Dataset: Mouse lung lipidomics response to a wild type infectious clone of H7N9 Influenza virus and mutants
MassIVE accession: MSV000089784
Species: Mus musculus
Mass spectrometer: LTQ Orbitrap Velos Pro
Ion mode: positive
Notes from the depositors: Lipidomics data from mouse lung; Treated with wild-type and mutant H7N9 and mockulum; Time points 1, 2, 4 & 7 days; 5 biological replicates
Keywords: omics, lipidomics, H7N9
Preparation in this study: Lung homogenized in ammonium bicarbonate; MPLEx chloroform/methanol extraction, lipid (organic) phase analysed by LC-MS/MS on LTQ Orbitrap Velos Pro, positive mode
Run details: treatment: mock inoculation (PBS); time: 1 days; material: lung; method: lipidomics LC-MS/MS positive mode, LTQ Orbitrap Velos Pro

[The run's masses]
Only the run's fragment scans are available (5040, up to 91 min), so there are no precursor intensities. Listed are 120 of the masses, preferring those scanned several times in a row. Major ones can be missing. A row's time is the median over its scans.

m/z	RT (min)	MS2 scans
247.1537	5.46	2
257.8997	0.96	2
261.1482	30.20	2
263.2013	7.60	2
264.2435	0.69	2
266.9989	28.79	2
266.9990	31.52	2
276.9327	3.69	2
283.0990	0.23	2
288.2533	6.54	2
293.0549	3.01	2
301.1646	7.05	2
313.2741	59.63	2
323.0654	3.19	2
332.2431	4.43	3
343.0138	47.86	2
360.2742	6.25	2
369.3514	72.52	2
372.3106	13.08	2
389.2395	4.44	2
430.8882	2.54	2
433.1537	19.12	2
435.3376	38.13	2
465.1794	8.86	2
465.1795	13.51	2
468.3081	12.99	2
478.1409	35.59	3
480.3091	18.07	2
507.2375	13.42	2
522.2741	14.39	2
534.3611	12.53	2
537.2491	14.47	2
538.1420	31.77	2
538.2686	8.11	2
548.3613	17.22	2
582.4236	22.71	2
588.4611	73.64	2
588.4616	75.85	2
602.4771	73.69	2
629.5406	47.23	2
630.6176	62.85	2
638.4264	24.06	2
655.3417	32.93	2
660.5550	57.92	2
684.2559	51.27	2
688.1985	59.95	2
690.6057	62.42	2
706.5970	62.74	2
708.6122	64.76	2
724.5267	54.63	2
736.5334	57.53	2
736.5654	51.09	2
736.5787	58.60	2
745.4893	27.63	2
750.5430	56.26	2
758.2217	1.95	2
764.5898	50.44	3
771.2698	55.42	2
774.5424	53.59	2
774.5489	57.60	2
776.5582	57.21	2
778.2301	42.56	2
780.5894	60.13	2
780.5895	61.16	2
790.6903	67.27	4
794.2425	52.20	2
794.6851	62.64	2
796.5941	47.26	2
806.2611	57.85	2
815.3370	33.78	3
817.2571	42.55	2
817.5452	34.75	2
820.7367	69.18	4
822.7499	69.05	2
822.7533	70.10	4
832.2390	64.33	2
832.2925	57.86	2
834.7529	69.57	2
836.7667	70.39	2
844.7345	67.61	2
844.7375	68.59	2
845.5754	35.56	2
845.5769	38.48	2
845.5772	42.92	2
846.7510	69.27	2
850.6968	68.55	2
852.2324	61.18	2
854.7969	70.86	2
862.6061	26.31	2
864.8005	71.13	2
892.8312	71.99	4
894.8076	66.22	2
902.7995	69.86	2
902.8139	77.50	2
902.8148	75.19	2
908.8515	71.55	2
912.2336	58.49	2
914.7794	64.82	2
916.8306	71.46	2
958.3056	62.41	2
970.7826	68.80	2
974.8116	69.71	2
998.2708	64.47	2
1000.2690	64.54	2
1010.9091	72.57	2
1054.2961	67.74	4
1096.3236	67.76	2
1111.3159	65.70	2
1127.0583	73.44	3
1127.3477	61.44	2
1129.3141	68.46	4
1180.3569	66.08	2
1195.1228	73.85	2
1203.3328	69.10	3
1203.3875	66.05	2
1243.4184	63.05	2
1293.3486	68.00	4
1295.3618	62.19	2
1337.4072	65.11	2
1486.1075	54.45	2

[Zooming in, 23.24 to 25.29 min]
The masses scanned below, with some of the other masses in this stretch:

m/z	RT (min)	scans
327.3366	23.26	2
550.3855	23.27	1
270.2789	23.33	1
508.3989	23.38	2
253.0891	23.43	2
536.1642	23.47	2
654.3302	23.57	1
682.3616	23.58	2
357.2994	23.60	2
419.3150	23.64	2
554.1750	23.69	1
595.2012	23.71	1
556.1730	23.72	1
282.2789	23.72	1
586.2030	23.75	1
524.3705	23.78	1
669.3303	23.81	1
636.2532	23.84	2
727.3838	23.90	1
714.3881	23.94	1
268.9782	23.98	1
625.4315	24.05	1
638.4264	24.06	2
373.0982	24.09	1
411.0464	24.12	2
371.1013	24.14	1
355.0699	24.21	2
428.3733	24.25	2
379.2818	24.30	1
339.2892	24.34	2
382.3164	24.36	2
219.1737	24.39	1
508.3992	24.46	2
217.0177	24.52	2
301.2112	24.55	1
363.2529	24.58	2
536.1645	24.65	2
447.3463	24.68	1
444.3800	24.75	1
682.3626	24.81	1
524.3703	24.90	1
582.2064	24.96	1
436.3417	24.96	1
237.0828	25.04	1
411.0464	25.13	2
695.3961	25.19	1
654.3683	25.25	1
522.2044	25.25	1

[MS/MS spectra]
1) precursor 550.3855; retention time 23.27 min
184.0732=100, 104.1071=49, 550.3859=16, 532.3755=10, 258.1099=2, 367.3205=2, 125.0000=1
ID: Fragments are those of a lysophosphatidylcholine. Mass fits LPC 20:1, C28H56NO7P, as [M+H]+.
Fragment ions:
  104.1071: C5H14NO+
  184.0732: C5H15NO4P+
  532.3755: C28H55NO6P+
  550.3859: C28H57NO7P+ (precursor)

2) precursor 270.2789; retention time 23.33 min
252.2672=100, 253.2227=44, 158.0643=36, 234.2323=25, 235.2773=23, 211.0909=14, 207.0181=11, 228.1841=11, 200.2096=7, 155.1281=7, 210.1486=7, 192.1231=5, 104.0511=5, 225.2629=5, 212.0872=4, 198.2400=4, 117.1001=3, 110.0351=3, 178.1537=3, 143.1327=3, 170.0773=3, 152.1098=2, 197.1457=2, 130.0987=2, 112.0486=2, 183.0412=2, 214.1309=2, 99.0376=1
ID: Ion formula probably C17H36NO+.

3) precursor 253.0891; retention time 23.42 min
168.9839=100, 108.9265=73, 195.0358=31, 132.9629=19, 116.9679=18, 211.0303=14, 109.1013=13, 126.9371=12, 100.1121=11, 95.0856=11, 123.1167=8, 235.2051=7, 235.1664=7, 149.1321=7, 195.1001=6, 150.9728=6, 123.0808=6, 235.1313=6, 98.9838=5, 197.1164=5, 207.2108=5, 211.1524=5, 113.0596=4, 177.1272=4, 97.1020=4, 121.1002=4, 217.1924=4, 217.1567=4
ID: Low-mass fragments fit 149.1321 C11H17+, 123.1167 C9H15+, 123.0808 C8H11O+, 109.1013 C8H13+, 95.0856 C7H11+.

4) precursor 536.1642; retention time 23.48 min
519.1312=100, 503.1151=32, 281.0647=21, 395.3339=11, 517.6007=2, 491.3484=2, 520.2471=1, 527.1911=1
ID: Likely siloxane background ion. A better scan would help confirm this. (p = 0.93)

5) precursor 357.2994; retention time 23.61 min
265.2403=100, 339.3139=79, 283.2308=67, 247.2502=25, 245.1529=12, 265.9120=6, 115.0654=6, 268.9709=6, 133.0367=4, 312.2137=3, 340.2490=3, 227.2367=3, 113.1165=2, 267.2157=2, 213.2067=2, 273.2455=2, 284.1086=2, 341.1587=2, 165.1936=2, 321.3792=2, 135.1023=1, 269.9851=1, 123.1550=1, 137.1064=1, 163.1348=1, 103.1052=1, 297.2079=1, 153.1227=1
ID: Composition C21H41O4+; not identified further. A better scan would help confirm this. Some main peaks are unassigned, so the spectrum may be mixed.

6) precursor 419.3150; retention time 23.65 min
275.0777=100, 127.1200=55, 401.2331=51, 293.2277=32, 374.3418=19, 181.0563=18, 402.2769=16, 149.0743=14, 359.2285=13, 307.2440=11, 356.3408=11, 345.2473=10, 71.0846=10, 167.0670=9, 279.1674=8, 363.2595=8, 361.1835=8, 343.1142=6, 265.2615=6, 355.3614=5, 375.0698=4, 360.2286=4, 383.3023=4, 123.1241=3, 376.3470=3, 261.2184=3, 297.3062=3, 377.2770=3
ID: Ion formula probably C26H43O4+. A better scan would help confirm this. Some main peaks are unassigned, so the spectrum may be mixed.

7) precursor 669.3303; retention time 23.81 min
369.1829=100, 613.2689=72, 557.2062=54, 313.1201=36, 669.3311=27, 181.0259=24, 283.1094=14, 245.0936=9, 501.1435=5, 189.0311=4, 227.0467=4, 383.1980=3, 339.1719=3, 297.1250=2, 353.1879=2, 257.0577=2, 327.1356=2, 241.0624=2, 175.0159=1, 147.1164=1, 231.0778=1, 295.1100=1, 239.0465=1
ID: Neutral losses: C4H8 to 613.2689. Formula candidates: C41H46N2NaO5+, score 0.14.

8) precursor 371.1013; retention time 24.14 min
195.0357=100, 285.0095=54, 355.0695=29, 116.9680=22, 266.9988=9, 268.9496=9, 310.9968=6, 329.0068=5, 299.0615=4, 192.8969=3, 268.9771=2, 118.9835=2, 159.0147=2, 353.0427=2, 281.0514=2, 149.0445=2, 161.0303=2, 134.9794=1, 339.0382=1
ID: Likely siloxane background ion. (p = 0.95)

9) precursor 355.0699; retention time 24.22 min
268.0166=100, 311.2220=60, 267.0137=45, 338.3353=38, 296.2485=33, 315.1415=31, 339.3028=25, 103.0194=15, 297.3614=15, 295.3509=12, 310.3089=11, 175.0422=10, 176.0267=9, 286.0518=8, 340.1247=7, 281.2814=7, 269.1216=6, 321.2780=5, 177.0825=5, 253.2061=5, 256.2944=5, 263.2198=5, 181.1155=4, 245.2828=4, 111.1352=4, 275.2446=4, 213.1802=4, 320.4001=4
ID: Likely siloxane background ion. A better scan would help confirm this. (p = 0.93)

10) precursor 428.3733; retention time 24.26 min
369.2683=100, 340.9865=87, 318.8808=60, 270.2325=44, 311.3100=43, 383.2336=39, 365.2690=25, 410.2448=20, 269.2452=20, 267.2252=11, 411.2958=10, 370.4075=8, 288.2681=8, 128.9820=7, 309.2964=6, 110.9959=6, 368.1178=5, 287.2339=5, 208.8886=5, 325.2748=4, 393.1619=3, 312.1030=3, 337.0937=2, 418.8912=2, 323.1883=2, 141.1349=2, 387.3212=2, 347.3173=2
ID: Ion formula probably C25H50NO4+. Some main peaks are unassigned, so the spectrum may be mixed.

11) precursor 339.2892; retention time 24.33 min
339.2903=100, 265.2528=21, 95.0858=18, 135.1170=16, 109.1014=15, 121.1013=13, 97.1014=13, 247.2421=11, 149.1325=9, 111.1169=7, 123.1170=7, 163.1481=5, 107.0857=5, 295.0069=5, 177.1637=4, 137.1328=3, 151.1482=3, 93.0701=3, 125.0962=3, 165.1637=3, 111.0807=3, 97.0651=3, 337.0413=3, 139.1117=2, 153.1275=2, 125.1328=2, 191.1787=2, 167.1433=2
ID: C21H39O3+; most likely C21H40O4 as [M+H-H2O]+. No structure assigned. (p = 0.84). Class: Glycerolipids.
Fragment ions:
  93.0701: C7H9+
  95.0858: C7H11+
  97.0651: C6H9O+
  97.1014: C7H13+
  107.0857: C8H11+
  109.1014: C8H13+
  111.0807: C7H11O+
  111.1169: C8H15+
  121.1013: C9H13+
  123.1170: C9H15+
  125.0962: C8H13O+
  125.1328: C9H17+
  135.1170: C10H15+
  137.1328: C10H17+
  139.1117: C9H15O+
  149.1325: C11H17+
  151.1482: C11H19+
  153.1275: C10H17O+
  163.1481: C12H19+
  165.1637: C12H21+
  167.1433: C11H19O+
  177.1637: C13H21+
  191.1787: C14H23+
  247.2421: C18H31+
  265.2528: C18H33O+
  339.2903: C21H39O3+ (precursor)

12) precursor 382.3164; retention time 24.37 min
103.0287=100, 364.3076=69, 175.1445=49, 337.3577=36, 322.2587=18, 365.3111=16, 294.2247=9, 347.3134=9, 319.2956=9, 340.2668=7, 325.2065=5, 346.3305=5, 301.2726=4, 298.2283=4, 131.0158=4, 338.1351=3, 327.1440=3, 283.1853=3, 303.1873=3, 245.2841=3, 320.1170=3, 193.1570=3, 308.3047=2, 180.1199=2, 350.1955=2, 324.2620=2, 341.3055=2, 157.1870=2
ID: Neutral losses: H2O to 364.3076.

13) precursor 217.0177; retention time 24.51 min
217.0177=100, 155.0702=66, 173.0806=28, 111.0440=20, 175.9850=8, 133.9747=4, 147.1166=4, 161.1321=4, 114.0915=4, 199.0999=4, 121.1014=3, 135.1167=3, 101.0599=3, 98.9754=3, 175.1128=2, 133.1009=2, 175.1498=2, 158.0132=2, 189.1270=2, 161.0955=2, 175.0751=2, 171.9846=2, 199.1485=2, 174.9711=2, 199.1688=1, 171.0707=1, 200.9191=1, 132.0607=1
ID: Low-mass fragments fit 111.0440 C6H7O2+.

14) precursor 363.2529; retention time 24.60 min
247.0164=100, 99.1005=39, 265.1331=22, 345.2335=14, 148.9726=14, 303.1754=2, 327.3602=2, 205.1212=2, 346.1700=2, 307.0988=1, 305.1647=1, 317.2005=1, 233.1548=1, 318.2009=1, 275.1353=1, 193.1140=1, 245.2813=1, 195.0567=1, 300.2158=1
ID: Composition C22H35O4+; not identified further. A better scan would help confirm this. Some main peaks are unassigned, so the spectrum may be mixed.

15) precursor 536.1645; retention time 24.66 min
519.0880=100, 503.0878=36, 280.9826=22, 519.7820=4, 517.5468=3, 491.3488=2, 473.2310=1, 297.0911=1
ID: Likely siloxane background ion. A better scan would help confirm this. (p = 0.93)

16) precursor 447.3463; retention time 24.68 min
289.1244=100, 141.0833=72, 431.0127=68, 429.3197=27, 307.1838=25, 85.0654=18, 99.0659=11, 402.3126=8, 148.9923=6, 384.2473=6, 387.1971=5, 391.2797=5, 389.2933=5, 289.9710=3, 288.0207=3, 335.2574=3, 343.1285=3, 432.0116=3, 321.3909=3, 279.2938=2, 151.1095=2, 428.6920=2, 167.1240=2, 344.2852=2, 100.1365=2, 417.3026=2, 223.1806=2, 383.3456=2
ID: Ion formula probably C28H47O4+. Some main peaks are unassigned, so the spectrum may be mixed.

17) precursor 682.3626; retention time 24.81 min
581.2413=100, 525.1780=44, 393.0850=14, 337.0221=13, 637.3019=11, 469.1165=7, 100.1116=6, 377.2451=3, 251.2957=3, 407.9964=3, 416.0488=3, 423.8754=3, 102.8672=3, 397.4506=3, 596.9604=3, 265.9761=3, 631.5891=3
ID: Low-mass fragments fit 100.1116 C6H14N+. Formula candidates: C35H56NO10S+, score 0.09.

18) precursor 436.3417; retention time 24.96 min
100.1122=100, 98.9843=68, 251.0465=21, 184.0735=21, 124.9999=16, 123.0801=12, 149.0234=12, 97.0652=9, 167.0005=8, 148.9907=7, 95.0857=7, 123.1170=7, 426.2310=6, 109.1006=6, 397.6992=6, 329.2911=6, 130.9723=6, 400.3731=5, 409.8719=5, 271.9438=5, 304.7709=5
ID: Low-mass fragments fit 123.1170 C9H15+, 109.1006 C8H13+, 100.1122 C6H14N+, 97.0652 C6H9O+, 95.0857 C7H11+.

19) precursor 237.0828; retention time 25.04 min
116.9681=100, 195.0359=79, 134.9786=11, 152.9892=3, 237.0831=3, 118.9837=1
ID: Likely inorganic or metal-containing ion. (p = 0.93)

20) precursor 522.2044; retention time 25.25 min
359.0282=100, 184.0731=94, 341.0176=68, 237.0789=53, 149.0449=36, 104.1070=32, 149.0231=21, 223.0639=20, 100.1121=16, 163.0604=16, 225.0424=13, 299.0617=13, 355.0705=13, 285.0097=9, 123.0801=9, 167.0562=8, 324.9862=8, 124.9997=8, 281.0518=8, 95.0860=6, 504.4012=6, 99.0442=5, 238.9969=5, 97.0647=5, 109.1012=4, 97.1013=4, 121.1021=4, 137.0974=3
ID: Low-mass fragments fit 167.0562 C6H7N4O2+, 163.0604 C6H11O5+, 104.1070 C5H14NO+, 100.1121 C6H14N+, 99.0442 C5H7O2+, 95.0860 C7H11+.

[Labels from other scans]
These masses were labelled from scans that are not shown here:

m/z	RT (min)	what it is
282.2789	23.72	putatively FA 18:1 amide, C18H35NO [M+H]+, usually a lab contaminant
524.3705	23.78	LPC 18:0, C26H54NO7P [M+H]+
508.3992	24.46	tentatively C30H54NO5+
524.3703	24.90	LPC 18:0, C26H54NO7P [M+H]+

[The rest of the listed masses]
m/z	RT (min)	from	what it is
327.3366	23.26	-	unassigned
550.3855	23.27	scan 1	LPC 20:1, C28H56NO7P [M+H]+
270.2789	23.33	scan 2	tentatively C17H36NO+
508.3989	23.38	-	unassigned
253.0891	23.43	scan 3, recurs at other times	unassigned (perhaps background, or a peak's tail)
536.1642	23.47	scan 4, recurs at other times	probably a siloxane background ion (perhaps background, or a peak's tail)
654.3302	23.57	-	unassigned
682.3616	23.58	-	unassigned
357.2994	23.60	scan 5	probably C21H41O4+ (the spectrum may be mixed)
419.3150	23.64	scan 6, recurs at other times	tentatively C26H43O4+ (the spectrum may be mixed) (perhaps background, or a peak's tail)
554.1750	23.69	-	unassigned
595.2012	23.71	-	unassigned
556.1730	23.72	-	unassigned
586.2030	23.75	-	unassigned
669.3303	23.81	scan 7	unassigned
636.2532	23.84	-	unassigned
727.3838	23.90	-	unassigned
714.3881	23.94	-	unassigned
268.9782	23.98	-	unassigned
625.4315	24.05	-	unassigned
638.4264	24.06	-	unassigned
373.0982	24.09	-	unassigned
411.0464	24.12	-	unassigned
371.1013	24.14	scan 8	probably a siloxane background ion
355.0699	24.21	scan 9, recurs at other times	probably a siloxane background ion (perhaps background, or a peak's tail)
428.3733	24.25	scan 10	tentatively C25H50NO4+ (the spectrum may be mixed)
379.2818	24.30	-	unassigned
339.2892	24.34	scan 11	probably C21H40O4 [M+H-H2O]+
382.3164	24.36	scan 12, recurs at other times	unassigned (perhaps background, or a peak's tail)
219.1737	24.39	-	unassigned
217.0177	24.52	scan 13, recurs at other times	unassigned (perhaps background, or a peak's tail)
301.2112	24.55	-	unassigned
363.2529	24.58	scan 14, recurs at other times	probably C22H35O4+ (the spectrum may be mixed) (perhaps background, or a peak's tail)
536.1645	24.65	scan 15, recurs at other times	probably a siloxane background ion (perhaps background, or a peak's tail)
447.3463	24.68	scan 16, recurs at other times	tentatively C28H47O4+ (the spectrum may be mixed) (perhaps background, or a peak's tail)
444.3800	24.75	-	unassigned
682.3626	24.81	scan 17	unassigned
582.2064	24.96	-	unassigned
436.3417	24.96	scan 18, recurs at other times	unassigned (perhaps background, or a peak's tail)
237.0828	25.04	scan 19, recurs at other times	probably an inorganic or metal-containing ion (perhaps background, or a peak's tail)
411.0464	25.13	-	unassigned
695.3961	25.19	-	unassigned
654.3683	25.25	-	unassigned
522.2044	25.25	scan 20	unassigned